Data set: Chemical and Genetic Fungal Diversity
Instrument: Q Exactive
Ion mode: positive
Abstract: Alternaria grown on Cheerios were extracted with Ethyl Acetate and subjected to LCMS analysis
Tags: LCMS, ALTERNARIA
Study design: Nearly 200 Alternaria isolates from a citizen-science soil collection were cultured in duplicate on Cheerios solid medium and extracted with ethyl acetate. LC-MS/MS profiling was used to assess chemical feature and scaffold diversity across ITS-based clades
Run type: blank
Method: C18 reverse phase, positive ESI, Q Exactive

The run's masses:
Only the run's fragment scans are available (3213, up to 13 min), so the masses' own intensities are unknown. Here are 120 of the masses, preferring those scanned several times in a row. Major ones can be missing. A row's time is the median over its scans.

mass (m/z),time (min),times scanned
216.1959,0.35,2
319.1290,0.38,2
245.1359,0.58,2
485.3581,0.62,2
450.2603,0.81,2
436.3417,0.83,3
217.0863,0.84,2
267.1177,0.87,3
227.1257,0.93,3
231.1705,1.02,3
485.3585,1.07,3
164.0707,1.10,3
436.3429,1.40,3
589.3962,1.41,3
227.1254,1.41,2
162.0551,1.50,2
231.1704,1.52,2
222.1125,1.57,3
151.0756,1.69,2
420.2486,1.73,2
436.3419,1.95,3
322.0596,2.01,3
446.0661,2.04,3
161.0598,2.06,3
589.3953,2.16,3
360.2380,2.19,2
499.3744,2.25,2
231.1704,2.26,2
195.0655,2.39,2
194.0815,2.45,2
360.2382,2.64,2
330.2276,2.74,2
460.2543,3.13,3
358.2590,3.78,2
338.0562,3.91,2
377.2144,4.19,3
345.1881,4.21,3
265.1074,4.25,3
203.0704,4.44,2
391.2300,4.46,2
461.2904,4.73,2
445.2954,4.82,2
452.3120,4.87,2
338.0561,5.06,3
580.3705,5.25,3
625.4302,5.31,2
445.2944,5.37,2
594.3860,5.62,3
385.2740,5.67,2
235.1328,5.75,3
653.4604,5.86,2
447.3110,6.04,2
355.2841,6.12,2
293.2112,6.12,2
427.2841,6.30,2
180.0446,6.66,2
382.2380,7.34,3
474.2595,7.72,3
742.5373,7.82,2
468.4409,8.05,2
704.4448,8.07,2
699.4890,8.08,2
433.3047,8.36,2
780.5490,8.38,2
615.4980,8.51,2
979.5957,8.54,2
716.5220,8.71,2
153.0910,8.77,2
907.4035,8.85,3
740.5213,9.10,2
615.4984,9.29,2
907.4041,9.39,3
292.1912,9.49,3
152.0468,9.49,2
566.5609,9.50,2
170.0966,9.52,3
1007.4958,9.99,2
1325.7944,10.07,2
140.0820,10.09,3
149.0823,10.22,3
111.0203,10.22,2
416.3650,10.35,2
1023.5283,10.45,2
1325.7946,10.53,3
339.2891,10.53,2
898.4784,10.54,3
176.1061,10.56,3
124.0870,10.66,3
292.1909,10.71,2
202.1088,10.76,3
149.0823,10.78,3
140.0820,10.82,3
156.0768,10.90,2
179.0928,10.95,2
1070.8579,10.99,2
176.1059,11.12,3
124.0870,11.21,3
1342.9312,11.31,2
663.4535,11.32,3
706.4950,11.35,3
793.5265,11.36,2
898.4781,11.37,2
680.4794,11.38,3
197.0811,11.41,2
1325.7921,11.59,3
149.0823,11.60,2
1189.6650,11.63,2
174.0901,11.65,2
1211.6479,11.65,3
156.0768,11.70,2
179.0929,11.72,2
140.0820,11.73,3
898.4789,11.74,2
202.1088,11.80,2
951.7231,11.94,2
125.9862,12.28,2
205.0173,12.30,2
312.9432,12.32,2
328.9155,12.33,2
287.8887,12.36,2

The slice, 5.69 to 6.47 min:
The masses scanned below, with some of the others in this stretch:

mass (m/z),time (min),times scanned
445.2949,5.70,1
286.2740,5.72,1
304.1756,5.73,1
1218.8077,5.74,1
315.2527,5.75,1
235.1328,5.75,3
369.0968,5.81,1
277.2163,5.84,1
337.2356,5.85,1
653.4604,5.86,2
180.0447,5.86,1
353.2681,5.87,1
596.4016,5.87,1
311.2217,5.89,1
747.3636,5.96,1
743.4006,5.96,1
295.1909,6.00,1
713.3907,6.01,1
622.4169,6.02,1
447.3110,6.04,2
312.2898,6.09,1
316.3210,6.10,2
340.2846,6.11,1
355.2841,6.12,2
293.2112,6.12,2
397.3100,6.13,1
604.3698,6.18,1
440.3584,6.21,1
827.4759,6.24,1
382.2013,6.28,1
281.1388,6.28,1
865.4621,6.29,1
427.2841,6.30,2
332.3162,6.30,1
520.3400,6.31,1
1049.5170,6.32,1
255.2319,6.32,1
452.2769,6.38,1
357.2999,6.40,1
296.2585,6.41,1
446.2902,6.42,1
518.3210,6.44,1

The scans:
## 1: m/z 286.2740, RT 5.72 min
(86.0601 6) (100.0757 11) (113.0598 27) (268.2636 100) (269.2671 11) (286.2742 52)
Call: Ion C17H36NO2+, likely [M+H]+ of C17H35NO2; structure open.
Fragment ions: 286.2742 C17H36NO2+ (precursor); 268.2636 C17H34NO+ (H2O lost); 113.0598 C6H9O2+; 100.0757 C5H10NO+ (C12H26O lost); 86.0601 C4H8NO+

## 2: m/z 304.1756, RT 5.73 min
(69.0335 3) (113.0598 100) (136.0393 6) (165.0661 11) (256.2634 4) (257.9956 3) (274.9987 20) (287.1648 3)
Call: [M+NH4]+ of C14H22O6; a weak lead is C=C(C)C(=O)OCCOCCOCCOC(=O)C(=C)C or something close to it.
Structure candidates for C14H22O6 [M+NH4]+, most likely first: C=C(C)C(=O)OCCOCCOCCOC(=O)C(=C)C: 0.44; none of these: 0.56
Fragment ions: 113.0598 C6H9O2+ (C8H17NO4 lost)

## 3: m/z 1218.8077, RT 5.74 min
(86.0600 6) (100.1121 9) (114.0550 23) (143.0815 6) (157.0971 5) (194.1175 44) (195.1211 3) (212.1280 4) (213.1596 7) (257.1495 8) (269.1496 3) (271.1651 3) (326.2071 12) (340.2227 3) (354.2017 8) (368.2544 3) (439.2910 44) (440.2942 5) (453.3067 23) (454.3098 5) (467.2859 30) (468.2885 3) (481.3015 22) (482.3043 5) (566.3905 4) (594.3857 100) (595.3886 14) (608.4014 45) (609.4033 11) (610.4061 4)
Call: Small ions: 157.0971 C7H13N2O2+, 143.0815 C6H11N2O2+, 114.0550 C5H8NO2+, 100.1121 C6H14N+, 86.0600 C4H8NO+. No formula scored well. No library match.

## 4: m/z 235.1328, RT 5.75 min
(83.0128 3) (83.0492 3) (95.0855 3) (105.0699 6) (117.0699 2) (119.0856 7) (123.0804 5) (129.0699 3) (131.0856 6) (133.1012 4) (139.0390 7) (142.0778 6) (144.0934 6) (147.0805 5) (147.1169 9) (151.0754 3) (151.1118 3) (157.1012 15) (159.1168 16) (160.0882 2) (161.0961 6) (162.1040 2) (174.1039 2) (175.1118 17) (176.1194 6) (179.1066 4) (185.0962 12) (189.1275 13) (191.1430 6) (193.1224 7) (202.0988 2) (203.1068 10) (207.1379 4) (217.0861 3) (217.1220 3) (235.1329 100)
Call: Composition C14H19O3+; not identified further. Likely class: Pyrans.
Fragment ions: 235.1329 C14H19O3+ (precursor); 217.1220 C14H17O2+ (H2O lost); 207.1379 C13H19O2+ (CO lost); 203.1068 C13H15O2+ (CH4O lost); 202.0988 C13H14O2+•; 193.1224 C12H17O2+ (C2H2O lost); 191.1430 C13H19O+ (CO2 lost); 189.1275 C13H17O+ (CH2O2 lost); 185.0962 C13H13O+; 179.1066 C11H15O2+ (C3H4O lost); 176.1194 C12H16O+•; 175.1118 C12H15O+ (C2H4O2 lost); 174.1039 C12H14O+•; 162.1040 C11H14O+•; 161.0961 C11H13O+ (C3H6O2 lost); 160.0882 C11H12O+•; 159.1168 C12H15+ (C2H4O3 lost); 157.1012 C12H13+ (C2H6O3 lost); 151.1118 C10H15O+ (C4H4O2 lost); 151.0754 C9H11O2+ (C5H8O lost); 147.1169 C11H15+ (C3H4O3 lost); 147.0805 C10H11O+ (C4H8O2 lost); 144.0934 C11H12+•; 142.0778 C11H10+•; 139.0390 C7H7O3+ (C7H12 lost); 133.1012 C10H13+ (C4H6O3 lost); 131.0856 C10H11+ (C4H8O3 lost); 129.0699 C10H9+ (C4H10O3 lost); 123.0804 C8H11O+ (C6H8O2 lost); 119.0856 C9H11+ (C5H8O3 lost); 117.0699 C9H9+ (C5H10O3 lost); 105.0699 C8H9+ (C6H10O3 lost); 95.0855 C7H11+ (C7H8O3 lost); 83.0492 C5H7O+ (C9H12O2 lost); 83.0128 C4H3O2+ (C10H16O lost)

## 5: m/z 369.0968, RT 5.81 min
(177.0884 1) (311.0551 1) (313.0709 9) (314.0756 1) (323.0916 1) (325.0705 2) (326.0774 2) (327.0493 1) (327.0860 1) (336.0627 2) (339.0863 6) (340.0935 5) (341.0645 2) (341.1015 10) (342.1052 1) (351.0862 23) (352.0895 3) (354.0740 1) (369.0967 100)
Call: Ion C20H17O7+, likely [M+H]+ of C20H16O7; structure open.
Structure candidates for C20H16O7 [M+H]+, most likely first: COc1cc(O)c2c(c1)C(=O)c1cc(OC)c3c(c1C2=O)OC1OCCC31: 0.07; 6,8-O-Dimethylversicolorin B, COc1cc(OC)c2c(c1)C(=O)c1cc3c(c(O)c1C2=O)C1CCOC1O3: 0.04; Aversin, COc1cc(O)c2c(c1)C(=O)c1cc3c(c(OC)c1C2=O)C1CCOC1O3: 0.03; none of these: 0.86
Fragment ions: 369.0967 C20H17O7+ (precursor); 351.0862 C20H15O6+ (H2O lost); 341.1015 C19H17O6+ (CO lost); 340.0935 C19H16O6+•; 339.0863 C19H15O6+ (CH2O lost); 325.0705 C18H13O6+ (C2H4O lost); 323.0916 C19H15O5+ (CH2O2 lost); 313.0709 C17H13O6+ (C3H4O lost); 311.0551 C17H11O6+ (C3H6O lost)

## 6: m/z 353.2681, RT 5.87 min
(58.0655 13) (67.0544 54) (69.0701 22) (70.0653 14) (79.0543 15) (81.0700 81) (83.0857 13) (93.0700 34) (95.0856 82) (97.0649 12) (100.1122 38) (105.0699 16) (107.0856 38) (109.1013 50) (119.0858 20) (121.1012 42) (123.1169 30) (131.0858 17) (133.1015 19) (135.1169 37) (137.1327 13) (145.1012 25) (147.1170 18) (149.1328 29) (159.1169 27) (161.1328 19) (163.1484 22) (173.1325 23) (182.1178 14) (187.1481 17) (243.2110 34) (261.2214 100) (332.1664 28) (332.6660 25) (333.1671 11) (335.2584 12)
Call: Lipid MG 18:3 (C21H36O4, [M+H]+), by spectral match. Belongs to monoacylglycerol.
Fragment ions: 261.2214 C18H29O+ (C3H8O3 lost); 243.2110 C18H27+; 187.1481 C14H19+; 173.1325 C13H17+; 163.1484 C12H19+ (C9H18O4 lost); 161.1328 C12H17+ (C9H20O4 lost); 159.1169 C12H15+; 149.1328 C11H17+; 147.1170 C11H15+; 145.1012 C11H13+; 137.1327 C10H17+; 135.1169 C10H15+; 133.1015 C10H13+; 131.0858 C10H11+; 123.1169 C9H15+; 121.1012 C9H13+; 119.0858 C9H11+; 109.1013 C8H13+; 107.0856 C8H11+; 105.0699 C8H9+; 95.0856 C7H11+; 93.0700 C7H9+; 83.0857 C6H11+; 81.0700 C6H9+; 79.0543 C6H7+; 69.0701 C5H9+; 67.0544 C5H7+

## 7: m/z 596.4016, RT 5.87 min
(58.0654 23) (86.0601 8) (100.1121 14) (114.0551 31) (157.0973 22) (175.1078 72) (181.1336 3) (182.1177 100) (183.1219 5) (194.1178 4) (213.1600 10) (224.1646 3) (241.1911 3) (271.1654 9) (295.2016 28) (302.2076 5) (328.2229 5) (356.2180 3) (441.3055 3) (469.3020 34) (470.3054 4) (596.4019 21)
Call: Ion C30H54N5O7+, likely [M+H]+ of C30H53N5O7; structure open.
Fragment ions: 596.4019 C30H54N5O7+ (precursor); 469.3020 C23H41N4O6+ (C7H13NO lost); 328.2229 C16H30N3O4+; 302.2076 C14H28N3O4+; 295.2016 C16H27N2O3+; 271.1654 C13H23N2O4+; 213.1600 C11H21N2O2+; 194.1178 C11H16NO2+; 182.1177 C10H16NO2+; 175.1078 C7H15N2O3+; 157.0973 C7H13N2O2+; 114.0551 C5H8NO2+; 100.1121 C6H14N+; 86.0601 C4H8NO+; 58.0654 C3H8N+

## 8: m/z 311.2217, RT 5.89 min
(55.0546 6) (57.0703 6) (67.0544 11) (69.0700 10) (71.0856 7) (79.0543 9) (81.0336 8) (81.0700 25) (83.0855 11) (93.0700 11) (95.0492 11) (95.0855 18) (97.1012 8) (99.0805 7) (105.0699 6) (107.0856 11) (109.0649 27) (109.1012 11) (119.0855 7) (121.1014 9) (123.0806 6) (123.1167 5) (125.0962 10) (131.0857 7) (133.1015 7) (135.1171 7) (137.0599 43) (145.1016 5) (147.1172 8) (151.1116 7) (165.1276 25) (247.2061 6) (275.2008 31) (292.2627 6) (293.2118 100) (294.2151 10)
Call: Composition C18H31O4+; not identified further.
Fragment ions: 293.2118 C18H29O3+ (H2O lost); 275.2008 C18H27O2+ (2 H2O lost); 247.2061 C17H27O+ (CH2O2 + H2O lost); 165.1276 C11H17O+ (C7H14O3 lost); 151.1116 C10H15O+ (C8H16O3 lost); 147.1172 C11H15+ (C7H16O4 lost); 145.1016 C11H13+; 137.0599 C8H9O2+ (C10H22O2 lost); 135.1171 C10H15+ (C8H16O4 lost); 133.1015 C10H13+ (C8H18O4 lost); 131.0857 C10H11+; 125.0962 C8H13O+ (C10H18O3 lost); 123.1167 C9H15+ (C9H16O4 lost); 123.0806 C8H11O+ (C10H20O3 lost); 121.1014 C9H13+ (C9H18O4 lost); 119.0855 C9H11+ (C9H20O4 lost); 109.1012 C8H13+; 109.0649 C7H9O+; 107.0856 C8H11+; 105.0699 C8H9+; 99.0805 C6H11O+; 97.1012 C7H13+; 95.0855 C7H11+; 95.0492 C6H7O+; 93.0700 C7H9+; 83.0855 C6H11+; 81.0700 C6H9+; 81.0336 C5H5O+; 79.0543 C6H7+; 71.0856 C5H11+; 69.0700 C5H9+; 67.0544 C5H7+; 57.0703 C4H9+; 55.0546 C4H7+

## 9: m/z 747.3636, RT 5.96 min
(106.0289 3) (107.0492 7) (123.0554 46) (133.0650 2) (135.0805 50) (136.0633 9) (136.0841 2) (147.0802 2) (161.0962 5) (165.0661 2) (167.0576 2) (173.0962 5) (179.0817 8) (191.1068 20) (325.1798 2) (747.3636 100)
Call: Small ions: 135.0805 C9H11O+, 123.0554 C6H7N2O+, 107.0492 C7H7O+. Tentative formulas, best first: C45H51N2O8+, score 0.16. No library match.

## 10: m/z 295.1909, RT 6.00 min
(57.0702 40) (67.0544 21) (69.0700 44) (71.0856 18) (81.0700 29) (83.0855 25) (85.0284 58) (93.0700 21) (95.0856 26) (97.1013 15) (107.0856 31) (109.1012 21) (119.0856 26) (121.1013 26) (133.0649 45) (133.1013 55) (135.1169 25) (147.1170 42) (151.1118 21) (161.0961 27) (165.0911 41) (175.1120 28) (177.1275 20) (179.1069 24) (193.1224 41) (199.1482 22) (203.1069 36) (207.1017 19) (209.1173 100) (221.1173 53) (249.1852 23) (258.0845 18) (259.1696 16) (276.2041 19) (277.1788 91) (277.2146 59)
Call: Ion C17H27O4+, likely [M+H]+ of C17H26O4; structure open.
Fragment ions: 259.1696 C17H23O2+ (2 H2O lost); 249.1852 C16H25O2+ (CH2O2 lost); 221.1173 C13H17O3+ (C4H10O lost); 209.1173 C12H17O3+ (C5H10O lost); 207.1017 C12H15O3+ (C5H12O lost); 199.1482 C15H19+; 193.1224 C12H17O2+ (C5H10O2 lost); 179.1069 C11H15O2+ (C6H12O2 lost); 177.1275 C12H17O+ (C5H10O3 lost); 175.1120 C12H15O+ (C5H12O3 lost); 165.0911 C10H13O2+ (C7H14O2 lost); 161.0961 C11H13O+ (C6H14O3 lost); 151.1118 C10H15O+ (C7H12O3 lost); 147.1170 C11H15+ (C6H12O4 lost); 135.1169 C10H15+ (C7H12O4 lost); 133.1013 C10H13+ (C7H14O4 lost); 133.0649 C9H9O+ (C8H18O3 lost); 121.1013 C9H13+ (C8H14O4 lost); 119.0856 C9H11+ (C8H16O4 lost); 109.1012 C8H13+ (C9H14O4 lost); 107.0856 C8H11+ (C9H16O4 lost); 97.1013 C7H13+ (C10H14O4 lost); 95.0856 C7H11+; 93.0700 C7H9+; 85.0284 C4H5O2+; 83.0855 C6H11+; 81.0700 C6H9+; 71.0856 C5H11+; 69.0700 C5H9+; 67.0544 C5H7+; 57.0702 C4H9+

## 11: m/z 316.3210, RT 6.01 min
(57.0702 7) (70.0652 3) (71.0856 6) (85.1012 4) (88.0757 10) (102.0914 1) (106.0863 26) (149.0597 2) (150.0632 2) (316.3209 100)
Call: Composition C19H42NO2+; not identified further.
Fragment ions: 316.3209 C19H42NO2+ (precursor); 85.1012 C6H13+; 71.0856 C5H11+; 57.0702 C4H9+

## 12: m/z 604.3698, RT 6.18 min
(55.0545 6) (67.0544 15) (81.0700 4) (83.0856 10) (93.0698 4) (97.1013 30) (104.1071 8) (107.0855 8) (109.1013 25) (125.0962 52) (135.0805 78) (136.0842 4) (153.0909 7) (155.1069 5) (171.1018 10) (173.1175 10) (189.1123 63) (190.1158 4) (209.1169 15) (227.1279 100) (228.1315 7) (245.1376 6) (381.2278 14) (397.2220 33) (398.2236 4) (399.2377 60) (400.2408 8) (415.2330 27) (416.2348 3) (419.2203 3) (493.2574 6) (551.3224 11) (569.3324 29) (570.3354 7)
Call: Ion formula probably C30H54NO11+.
Fragment ions: 569.3324 C30H49O10+ (H2O + NH3 lost); 551.3224 C30H47O9+ (2 H2O + NH3 lost); 415.2330 C21H35O8+ (C9H19NO3 lost); 399.2377 C21H35O7+; 397.2220 C21H33O7+; 381.2278 C21H33O6+; 245.1376 C12H21O5+; 227.1279 C12H19O4+; 209.1169 C12H17O3+; 189.1123 C9H17O4+; 173.1175 C9H17O3+; 171.1018 C9H15O3+; 155.1069 C9H15O2+; 153.0909 C9H13O2+; 135.0805 C9H11O+; 125.0962 C8H13O+; 109.1013 C8H13+; 107.0855 C8H11+; 97.1013 C7H13+; 83.0856 C6H11+; 81.0700 C6H9+; 67.0544 C5H7+; 55.0545 C4H7+

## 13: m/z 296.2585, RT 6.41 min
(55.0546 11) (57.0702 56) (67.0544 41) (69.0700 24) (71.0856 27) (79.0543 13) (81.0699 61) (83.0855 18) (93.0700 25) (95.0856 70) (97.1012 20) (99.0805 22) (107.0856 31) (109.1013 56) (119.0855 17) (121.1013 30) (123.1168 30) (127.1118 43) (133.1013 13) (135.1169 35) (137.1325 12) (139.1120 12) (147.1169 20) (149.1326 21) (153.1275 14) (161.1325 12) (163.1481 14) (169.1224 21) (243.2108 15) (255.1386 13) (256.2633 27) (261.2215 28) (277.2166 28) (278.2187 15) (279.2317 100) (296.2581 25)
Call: Composition C18H34NO2+; not identified further.
Fragment ions: 296.2581 C18H34NO2+ (precursor); 279.2317 C18H31O2+ (NH3 lost); 261.2215 C18H29O+ (H2O + NH3 lost); 243.2108 C18H27+ (2 H2O + NH3 lost); 169.1224 C10H17O2+ (C8H17N lost); 163.1481 C12H19+ (C6H15NO2 lost); 161.1325 C12H17+; 153.1275 C10H17O+ (C8H17NO lost); 149.1326 C11H17+ (C7H17NO2 lost); 147.1169 C11H15+; 139.1120 C9H15O+ (C9H19NO lost); 137.1325 C10H17+ (C8H17NO2 lost); 135.1169 C10H15+ (C8H19NO2 lost); 133.1013 C10H13+; 127.1118 C8H15O+ (C10H19NO lost); 123.1168 C9H15+ (C9H19NO2 lost); 121.1013 C9H13+ (C9H21NO2 lost); 119.0855 C9H11+; 109.1013 C8H13+ (C10H21NO2 lost); 107.0856 C8H11+ (C10H23NO2 lost); 99.0805 C6H11O+ (C12H23NO lost); 97.1012 C7H13+ (C11H21NO2 lost); 95.0856 C7H11+; 93.0700 C7H9+; 83.0855 C6H11+; 81.0699 C6H9+; 79.0543 C6H7+; 71.0856 C5H11+; 69.0700 C5H9+; 67.0544 C5H7+; 57.0702 C4H9+; 55.0546 C4H7+

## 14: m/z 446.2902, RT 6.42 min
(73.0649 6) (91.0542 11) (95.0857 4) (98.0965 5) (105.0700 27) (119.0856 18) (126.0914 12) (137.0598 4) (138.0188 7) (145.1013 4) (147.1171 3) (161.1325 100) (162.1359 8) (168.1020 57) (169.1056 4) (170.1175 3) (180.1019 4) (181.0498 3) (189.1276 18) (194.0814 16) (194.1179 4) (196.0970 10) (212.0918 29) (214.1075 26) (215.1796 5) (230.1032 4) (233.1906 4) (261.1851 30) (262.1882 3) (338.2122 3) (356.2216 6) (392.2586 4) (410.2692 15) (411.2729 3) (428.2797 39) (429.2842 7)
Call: Composition C26H40NO5+; not identified further.
Fragment ions: 428.2797 C26H38NO4+ (H2O lost); 410.2692 C26H36NO3+ (2 H2O lost); 392.2586 C26H34NO2+ (3 H2O lost); 356.2216 C22H30NO3+ (C4H10O2 lost); 261.1851 C17H25O2+ (C9H15NO3 lost); 215.1796 C16H23+; 214.1075 C10H16NO4+; 212.0918 C10H14NO4+; 196.0970 C10H14NO3+; 194.1179 C11H16NO2+; 194.0814 C10H12NO3+; 189.1276 C13H17O+; 180.1019 C10H14NO2+; 168.1020 C9H14NO2+; 161.1325 C12H17+; 138.0188 C6H4NO3+; 137.0598 C8H9O2+; 126.0914 C7H12NO+; 119.0856 C9H11+; 105.0700 C8H9+; 98.0965 C6H12N+; 91.0542 C7H7+; 73.0649 C4H9O+

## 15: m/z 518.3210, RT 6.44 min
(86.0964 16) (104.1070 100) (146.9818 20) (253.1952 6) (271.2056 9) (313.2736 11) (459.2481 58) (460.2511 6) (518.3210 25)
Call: [M+Na]+ of LPC 16:0, C24H50NO7P; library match, given at the level the spectrum supports.
Fragment ions: 518.3210 C24H50NNaO7P+ (precursor); 459.2481 C21H41NaO7P+ (C3H9N lost); 313.2736 C19H37O3+; 146.9818 C2H5NaO4P+; 104.1070 C5H14NO+; 86.0964 C5H12N+

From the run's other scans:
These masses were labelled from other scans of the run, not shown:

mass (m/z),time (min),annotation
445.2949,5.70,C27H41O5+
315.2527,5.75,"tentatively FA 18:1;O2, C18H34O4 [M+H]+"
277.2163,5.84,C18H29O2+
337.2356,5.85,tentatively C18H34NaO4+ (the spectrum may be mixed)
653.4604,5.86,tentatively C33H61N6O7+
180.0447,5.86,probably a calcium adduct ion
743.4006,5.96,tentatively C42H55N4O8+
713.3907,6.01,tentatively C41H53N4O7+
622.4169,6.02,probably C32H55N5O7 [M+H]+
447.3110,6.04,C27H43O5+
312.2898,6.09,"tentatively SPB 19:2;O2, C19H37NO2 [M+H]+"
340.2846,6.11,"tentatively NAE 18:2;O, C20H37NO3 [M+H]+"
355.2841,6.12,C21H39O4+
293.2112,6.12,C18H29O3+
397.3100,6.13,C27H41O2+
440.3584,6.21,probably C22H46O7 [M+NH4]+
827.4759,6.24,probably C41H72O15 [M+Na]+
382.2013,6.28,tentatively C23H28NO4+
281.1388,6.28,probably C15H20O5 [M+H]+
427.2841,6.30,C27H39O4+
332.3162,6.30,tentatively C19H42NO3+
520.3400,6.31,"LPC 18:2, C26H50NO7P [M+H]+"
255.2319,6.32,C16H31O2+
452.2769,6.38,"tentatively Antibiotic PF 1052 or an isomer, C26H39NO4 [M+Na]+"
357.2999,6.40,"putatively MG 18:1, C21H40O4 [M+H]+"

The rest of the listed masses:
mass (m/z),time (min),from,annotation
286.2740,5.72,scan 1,probably C17H35NO2 [M+H]+
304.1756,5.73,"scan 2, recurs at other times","tentatively C=C(C)C(=O)OCCOCCOCCOC(=O)C(=C)C or an isomer, C14H22O6 [M+NH4]+, usually a lab contaminant (perhaps background, or a peak's tail)"
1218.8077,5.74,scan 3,unlabelled
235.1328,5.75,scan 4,C14H19O3+
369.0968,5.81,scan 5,probably C20H16O7 [M+H]+
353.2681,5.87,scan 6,"putatively MG 18:3, C21H36O4 [M+H]+"
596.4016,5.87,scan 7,probably C30H53N5O7 [M+H]+
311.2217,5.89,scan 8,C18H31O4+
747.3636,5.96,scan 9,unlabelled
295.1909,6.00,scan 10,probably C17H26O4 [M+H]+
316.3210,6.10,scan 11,C19H42NO2+
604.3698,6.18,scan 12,tentatively C30H54NO11+
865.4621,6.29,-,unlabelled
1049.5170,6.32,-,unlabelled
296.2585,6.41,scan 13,C18H34NO2+
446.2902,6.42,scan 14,C26H40NO5+
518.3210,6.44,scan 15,"putatively LPC 16:0, C24H50NO7P [M+Na]+"